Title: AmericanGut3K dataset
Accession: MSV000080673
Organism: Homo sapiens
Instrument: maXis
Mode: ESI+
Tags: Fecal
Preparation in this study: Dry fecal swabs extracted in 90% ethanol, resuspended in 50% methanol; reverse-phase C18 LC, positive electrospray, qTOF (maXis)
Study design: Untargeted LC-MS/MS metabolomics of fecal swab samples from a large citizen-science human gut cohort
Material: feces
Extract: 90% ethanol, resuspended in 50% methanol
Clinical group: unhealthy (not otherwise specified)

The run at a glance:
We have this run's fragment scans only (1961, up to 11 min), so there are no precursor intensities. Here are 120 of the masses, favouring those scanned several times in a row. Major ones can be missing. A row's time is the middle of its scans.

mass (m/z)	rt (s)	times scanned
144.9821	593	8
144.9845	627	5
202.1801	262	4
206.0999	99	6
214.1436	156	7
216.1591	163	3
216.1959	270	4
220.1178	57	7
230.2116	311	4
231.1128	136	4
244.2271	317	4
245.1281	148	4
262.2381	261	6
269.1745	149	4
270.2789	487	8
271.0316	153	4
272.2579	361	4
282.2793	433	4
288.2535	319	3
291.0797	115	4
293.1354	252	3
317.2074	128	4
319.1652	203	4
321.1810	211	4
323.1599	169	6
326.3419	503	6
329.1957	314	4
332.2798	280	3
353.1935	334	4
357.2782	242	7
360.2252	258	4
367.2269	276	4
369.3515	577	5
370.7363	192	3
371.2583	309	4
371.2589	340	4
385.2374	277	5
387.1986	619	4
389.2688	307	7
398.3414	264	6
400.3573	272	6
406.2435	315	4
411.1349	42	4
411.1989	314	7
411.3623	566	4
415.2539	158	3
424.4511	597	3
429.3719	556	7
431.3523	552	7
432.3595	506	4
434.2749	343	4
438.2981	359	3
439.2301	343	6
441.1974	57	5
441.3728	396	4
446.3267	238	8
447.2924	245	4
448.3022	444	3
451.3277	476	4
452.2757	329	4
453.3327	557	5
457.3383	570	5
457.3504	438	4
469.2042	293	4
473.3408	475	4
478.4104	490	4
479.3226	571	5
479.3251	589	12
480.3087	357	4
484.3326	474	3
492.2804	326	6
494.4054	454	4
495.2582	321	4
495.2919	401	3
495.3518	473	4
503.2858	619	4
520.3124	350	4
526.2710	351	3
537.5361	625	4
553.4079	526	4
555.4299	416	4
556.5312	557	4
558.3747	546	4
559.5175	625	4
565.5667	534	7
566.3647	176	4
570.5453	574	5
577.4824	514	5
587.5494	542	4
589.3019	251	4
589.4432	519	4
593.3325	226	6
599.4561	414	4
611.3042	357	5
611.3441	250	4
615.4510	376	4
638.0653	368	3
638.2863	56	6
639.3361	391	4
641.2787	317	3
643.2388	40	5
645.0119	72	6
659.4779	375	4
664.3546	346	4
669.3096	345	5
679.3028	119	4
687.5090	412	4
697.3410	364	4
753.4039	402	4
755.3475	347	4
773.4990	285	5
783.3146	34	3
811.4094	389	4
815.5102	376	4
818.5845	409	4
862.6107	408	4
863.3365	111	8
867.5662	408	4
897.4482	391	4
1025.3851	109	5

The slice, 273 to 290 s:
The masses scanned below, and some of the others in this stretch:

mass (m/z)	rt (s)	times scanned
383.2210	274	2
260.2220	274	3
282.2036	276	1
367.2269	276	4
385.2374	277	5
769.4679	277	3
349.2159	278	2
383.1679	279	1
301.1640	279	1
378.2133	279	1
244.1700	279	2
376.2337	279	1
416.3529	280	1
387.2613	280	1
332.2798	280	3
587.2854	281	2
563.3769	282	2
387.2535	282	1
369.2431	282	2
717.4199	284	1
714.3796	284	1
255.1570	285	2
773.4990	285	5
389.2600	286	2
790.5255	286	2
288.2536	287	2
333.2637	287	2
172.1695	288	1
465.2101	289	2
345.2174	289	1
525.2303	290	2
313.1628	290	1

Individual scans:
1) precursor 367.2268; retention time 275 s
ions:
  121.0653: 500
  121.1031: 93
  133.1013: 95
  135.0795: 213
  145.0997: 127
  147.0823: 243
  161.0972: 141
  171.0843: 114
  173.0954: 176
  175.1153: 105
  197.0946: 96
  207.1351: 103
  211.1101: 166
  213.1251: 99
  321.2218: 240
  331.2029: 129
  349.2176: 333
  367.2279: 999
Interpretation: The ion is C24H31O3+. This scan alone may not settle the call.

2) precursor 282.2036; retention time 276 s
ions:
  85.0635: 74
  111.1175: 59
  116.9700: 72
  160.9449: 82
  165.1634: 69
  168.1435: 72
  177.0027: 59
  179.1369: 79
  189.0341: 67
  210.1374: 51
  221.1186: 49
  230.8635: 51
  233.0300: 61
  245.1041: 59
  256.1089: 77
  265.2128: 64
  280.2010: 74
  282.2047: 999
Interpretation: The ion is C14H29NNaO3+. Another ion of the same compound would help confirm this.

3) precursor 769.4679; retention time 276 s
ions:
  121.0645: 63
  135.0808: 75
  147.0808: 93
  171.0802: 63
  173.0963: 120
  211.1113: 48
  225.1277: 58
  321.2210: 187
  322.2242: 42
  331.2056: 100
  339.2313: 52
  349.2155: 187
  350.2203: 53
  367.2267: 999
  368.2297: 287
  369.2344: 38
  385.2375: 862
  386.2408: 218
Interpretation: Tentative composition C48H65O8+.
Fragment ions:
121.0645 = C8H9O+
135.0808 = C9H11O+
147.0808 = C10H11O+
171.0802 = C12H11O+
173.0963 = C12H13O+
211.1113 = C15H15O+
225.1277 = C16H17O+
321.2210 = C23H29O+
331.2056 = C24H27O+
339.2313 = C23H31O2+
349.2155 = C24H29O2+
367.2267 = C24H31O3+
385.2375 = C24H33O4+

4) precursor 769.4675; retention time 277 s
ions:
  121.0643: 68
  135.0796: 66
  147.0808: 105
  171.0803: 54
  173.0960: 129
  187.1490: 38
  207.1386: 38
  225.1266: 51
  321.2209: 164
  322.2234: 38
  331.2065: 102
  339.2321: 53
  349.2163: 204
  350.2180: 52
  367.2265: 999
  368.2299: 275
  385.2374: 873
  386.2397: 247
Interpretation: Tentative composition C48H65O8+.
Fragment ions:
121.0643 = C8H9O+
135.0796 = C9H11O+
147.0808 = C10H11O+
171.0803 = C12H11O+
173.0960 = C12H13O+
225.1266 = C16H17O+
321.2209 = C23H29O+
331.2065 = C24H27O+
339.2321 = C23H31O2+
349.2163 = C24H29O2+
367.2265 = C24H31O3+
385.2374 = C24H33O4+

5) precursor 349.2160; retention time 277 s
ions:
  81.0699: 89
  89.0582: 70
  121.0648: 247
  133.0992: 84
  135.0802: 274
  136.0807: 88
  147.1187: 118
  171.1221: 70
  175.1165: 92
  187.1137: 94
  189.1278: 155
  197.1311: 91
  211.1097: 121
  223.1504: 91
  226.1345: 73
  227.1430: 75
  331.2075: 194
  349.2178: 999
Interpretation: Tentatively Drospirenone, CC12CCC(=O)C=C1C1CC1C1C2CCC2(C)C1C1CC1C21CCC(=O)O1 (C24H30O3, [M+H-H2O]+).

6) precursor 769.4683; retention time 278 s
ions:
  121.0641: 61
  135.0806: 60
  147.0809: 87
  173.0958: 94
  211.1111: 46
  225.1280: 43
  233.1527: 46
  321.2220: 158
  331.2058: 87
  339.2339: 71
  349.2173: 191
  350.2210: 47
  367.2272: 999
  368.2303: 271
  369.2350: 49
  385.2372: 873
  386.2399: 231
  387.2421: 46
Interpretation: Tentative composition C48H65O8+.
Fragment ions:
121.0641 = C8H9O+
135.0806 = C9H11O+
147.0809 = C10H11O+
173.0958 = C12H13O+
211.1111 = C15H15O+
225.1280 = C16H17O+
233.1527 = C15H21O2+
321.2220 = C23H29O+
331.2058 = C24H27O+
367.2272 = C24H31O3+
385.2372 = C24H33O4+

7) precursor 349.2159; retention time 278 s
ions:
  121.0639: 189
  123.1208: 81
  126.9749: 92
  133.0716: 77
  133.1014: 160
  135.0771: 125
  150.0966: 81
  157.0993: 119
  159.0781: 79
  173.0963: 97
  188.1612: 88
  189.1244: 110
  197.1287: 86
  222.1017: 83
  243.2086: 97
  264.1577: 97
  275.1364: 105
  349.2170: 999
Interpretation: Tentative composition C24H29O2+. Possibly formed in the source.

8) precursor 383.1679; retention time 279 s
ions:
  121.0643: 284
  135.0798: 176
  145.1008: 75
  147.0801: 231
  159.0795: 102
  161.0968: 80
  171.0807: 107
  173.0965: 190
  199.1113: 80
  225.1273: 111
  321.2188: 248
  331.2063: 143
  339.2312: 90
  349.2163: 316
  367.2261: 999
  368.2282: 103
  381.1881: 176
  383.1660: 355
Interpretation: C17H28NaO8+; most likely C17H28O8 as [M+Na]+. No structure assigned. Much of the strong signal is not assigned to this ion.

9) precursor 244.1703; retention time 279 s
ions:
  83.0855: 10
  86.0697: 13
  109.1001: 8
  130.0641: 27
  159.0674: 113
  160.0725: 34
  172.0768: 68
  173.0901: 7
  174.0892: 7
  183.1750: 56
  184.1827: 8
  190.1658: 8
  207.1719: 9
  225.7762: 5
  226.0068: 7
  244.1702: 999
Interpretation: The ion is C16H22NO+. This scan alone may not settle the call.

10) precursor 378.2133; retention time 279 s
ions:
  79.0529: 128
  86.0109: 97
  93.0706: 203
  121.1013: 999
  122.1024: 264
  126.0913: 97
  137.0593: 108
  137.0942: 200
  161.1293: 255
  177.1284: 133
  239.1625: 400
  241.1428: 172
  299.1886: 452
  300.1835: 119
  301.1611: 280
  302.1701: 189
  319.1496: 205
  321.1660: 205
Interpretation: Elutes with scan 8, and together they fit one molecule, C17H28O8, as [M+Na]+ there and [M+NH4]+ here. So this ion is probably C17H32NO8+.

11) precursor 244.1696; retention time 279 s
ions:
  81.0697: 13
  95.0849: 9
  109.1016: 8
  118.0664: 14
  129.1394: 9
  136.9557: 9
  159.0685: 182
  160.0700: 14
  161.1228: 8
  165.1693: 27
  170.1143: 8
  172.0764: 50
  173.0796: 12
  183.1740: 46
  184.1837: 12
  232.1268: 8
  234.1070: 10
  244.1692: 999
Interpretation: C16H22NO+; most likely C16H21NO as [M+H]+. No structure assigned. This scan alone may not settle the call.
Structure candidates for C16H21NO [M+H]+, most likely first:
44% HHQ, CCCCCCCc1cc(=O)c2ccccc2[nH]1
15% 2-(5-methylhexyl)-1H-quinolin-4-one, CC(C)CCCCc1cc(=O)c2ccccc2[nH]1
41% something else
Fragment ions:
81.0697 = C6H9+
95.0849 = C7H11+
109.1016 = C8H13+
159.0685 = C10H9NO+•
172.0764 = C11H10NO+ (C5H12 lost)
244.1692 = precursor

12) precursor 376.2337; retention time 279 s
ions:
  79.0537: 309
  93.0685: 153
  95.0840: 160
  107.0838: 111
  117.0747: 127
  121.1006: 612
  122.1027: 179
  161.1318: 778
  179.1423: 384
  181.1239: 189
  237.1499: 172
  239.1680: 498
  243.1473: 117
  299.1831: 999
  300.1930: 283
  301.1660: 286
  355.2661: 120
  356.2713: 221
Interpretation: The ion is C18H34NO7+. This scan alone may not settle the call.

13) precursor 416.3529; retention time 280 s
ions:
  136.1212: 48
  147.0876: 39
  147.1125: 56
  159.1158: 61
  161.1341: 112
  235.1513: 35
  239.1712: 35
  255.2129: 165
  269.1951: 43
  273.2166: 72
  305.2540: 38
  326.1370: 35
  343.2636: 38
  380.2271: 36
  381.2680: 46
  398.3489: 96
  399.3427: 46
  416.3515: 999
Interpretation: Tentative composition C27H46NO2+.

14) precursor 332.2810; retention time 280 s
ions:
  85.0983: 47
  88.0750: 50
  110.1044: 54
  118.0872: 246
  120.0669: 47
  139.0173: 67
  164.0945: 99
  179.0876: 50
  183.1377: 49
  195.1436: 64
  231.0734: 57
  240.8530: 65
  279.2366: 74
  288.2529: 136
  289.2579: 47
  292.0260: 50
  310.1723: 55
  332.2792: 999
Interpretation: Tentative composition C18H38NO4+. This scan alone may not settle the call.

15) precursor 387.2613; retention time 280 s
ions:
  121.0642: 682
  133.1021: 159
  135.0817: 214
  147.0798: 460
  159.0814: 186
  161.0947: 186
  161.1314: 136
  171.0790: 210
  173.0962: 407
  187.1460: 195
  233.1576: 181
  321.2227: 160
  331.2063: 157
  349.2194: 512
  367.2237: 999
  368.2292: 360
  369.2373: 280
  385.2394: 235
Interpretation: No confident formula. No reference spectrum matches.

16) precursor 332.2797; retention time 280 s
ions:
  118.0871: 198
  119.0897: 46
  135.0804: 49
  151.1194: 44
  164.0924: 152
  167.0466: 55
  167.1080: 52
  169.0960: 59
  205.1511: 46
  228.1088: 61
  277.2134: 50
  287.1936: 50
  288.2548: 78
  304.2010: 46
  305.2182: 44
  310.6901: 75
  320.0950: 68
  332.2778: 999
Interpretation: Tentative composition C18H38NO4+.

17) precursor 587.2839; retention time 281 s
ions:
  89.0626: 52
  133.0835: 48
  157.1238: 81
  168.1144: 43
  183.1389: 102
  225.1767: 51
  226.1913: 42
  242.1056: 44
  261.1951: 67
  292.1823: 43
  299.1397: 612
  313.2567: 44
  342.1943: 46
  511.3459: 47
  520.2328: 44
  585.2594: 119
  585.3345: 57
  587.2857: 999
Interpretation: C33H39N4O6+; most likely C33H38N4O6 as [M+H]+. No structure assigned. This scan alone may not settle the call.
Structure candidates for C33H38N4O6 [M+H]+, most likely first:
15% CC=C1C(=Cc2[nH]c(C=c3[nH]c(=CC4=NC(=O)C(CC)=C4C)c(C)c3CCC(=O)O)c(CCC(=O)O)c2C)N=C(O)C1C
6% CCC1=C(C)C(=O)NC1=Cc1[nH]c(C=c2[nH]c(=CC3=NC(=O)C(C)=C3CC)c(CCC(=O)O)c2C)c(C)c1CCC(=O)O
6% CCC1=C(C)C(C=c2[nH]c(=Cc3[nH]c(C=C4NC(=O)C(C)=C4CC)c(C)c3CCC(=O)O)c(CCC(=O)O)c2C)=NC1=O
73% something else
Fragment ions:
226.1913 = C12H24N3O+
261.1951 = C16H25N2O+
299.1397 = C17H19N2O3+
587.2857 = precursor

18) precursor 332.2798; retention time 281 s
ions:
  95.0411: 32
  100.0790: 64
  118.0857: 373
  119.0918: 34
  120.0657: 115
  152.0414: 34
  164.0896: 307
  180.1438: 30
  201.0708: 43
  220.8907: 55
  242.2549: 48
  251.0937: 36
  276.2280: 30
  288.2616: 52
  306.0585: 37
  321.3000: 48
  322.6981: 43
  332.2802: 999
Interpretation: Tentative composition C18H38NO4+.

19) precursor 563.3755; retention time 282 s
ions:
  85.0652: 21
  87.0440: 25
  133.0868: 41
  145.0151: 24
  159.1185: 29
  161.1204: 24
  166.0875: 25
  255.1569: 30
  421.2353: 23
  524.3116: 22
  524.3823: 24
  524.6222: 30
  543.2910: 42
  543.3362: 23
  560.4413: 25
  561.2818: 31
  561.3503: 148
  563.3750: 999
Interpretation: The ion is C27H56NaO10+. Another ion of the same compound would help confirm this.

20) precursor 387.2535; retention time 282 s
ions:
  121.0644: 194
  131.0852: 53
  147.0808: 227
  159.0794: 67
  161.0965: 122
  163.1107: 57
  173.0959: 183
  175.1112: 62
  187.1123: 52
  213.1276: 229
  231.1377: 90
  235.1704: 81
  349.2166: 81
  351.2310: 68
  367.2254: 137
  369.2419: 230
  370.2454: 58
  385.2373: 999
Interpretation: The ion is C24H35O4+. Class: Steroids and steroid derivatives. Possibly formed in the source.
Fragment ions:
121.0644 = C8H9O+
131.0852 = C10H11+
147.0808 = C10H11O+
159.0794 = C11H11O+
161.0965 = C11H13O+
163.1107 = C11H15O+
173.0959 = C12H13O+
175.1112 = C12H15O+
187.1123 = C13H15O+
213.1276 = C15H17O+
231.1377 = C15H19O2+
351.2310 = C24H31O2+ (2 H2O lost)
369.2419 = C24H33O3+ (H2O lost)

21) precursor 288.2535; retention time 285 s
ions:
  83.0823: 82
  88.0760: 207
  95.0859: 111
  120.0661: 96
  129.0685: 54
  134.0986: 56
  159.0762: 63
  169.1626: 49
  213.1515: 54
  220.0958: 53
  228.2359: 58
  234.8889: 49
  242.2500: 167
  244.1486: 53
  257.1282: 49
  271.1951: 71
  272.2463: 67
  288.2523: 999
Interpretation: The ion is C16H34NO3+.

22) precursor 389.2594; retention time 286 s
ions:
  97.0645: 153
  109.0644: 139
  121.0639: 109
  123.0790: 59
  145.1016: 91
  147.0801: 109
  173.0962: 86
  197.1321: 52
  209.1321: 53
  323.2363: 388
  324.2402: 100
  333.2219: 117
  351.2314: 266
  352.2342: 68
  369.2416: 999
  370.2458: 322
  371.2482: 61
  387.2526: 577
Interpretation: By mass alone: 145.1016 C11H13+, 109.0644 C7H9O+, 97.0645 C6H9O+. No confident formula. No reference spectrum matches.

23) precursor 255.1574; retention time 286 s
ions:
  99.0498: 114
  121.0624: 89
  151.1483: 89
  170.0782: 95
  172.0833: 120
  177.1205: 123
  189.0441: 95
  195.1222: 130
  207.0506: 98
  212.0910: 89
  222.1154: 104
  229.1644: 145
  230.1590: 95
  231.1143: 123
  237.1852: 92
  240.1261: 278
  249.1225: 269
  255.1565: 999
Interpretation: Tentative composition C12H24NaO4+. This scan alone may not settle the call. Much of the strong signal is not assigned to this ion.

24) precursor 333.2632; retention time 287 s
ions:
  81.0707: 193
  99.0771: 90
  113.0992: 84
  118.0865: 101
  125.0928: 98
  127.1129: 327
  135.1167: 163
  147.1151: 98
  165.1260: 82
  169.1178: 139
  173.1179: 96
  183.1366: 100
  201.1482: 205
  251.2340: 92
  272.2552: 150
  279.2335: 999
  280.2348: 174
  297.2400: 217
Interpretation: The ion is C18H37O5+. This scan alone may not settle the call.

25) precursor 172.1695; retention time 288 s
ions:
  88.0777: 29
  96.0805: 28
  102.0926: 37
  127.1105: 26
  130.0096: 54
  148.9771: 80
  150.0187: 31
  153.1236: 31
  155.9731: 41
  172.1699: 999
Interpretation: Tentative composition C10H22NO+.

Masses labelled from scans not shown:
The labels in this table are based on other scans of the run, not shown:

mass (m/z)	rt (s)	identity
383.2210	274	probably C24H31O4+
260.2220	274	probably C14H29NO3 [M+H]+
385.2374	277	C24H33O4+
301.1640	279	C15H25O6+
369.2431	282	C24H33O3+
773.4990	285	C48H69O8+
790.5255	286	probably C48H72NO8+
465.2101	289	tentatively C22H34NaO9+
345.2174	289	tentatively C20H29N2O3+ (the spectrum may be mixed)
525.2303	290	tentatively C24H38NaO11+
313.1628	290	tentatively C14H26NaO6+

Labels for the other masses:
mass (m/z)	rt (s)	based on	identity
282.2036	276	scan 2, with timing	probably [M+Na]+ of the molecule that gives 260.2220 (C14H29NO3)
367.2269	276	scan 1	probably C24H31O3+
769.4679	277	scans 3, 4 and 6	tentatively C48H65O8+
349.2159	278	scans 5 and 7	tentatively Drospirenone, C24H30O3 [M+H-H2O]+
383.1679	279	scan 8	probably C17H28O8 [M+Na]+ (the spectrum may be mixed)
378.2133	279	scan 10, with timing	probably [M+NH4]+ of the molecule that gives 383.1679 (C17H28O8)
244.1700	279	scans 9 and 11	probably C16H21NO [M+H]+
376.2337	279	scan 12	probably C18H34NO7+
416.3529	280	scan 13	tentatively C27H46NO2+
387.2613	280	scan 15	not assigned
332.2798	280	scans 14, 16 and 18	tentatively C18H38NO4+
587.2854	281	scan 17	probably C33H38N4O6 [M+H]+
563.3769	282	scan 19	probably C27H56NaO10+
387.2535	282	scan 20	C24H35O4+
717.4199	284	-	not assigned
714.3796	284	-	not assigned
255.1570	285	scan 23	tentatively C12H24NaO4+ (the spectrum may be mixed)
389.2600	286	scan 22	not assigned
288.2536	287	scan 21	probably C16H34NO3+
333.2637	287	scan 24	probably C18H37O5+
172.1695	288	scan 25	tentatively C10H22NO+

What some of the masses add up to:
- At 274 s, 2 masses probably come from one molecule, C14H29NO3: 260.2220 [M+H]+ and 282.2036 [M+Na]+.
- At 279 s, 2 masses probably come from one molecule, C17H28O8: 383.1679 [M+Na]+ and 378.2133 [M+NH4]+.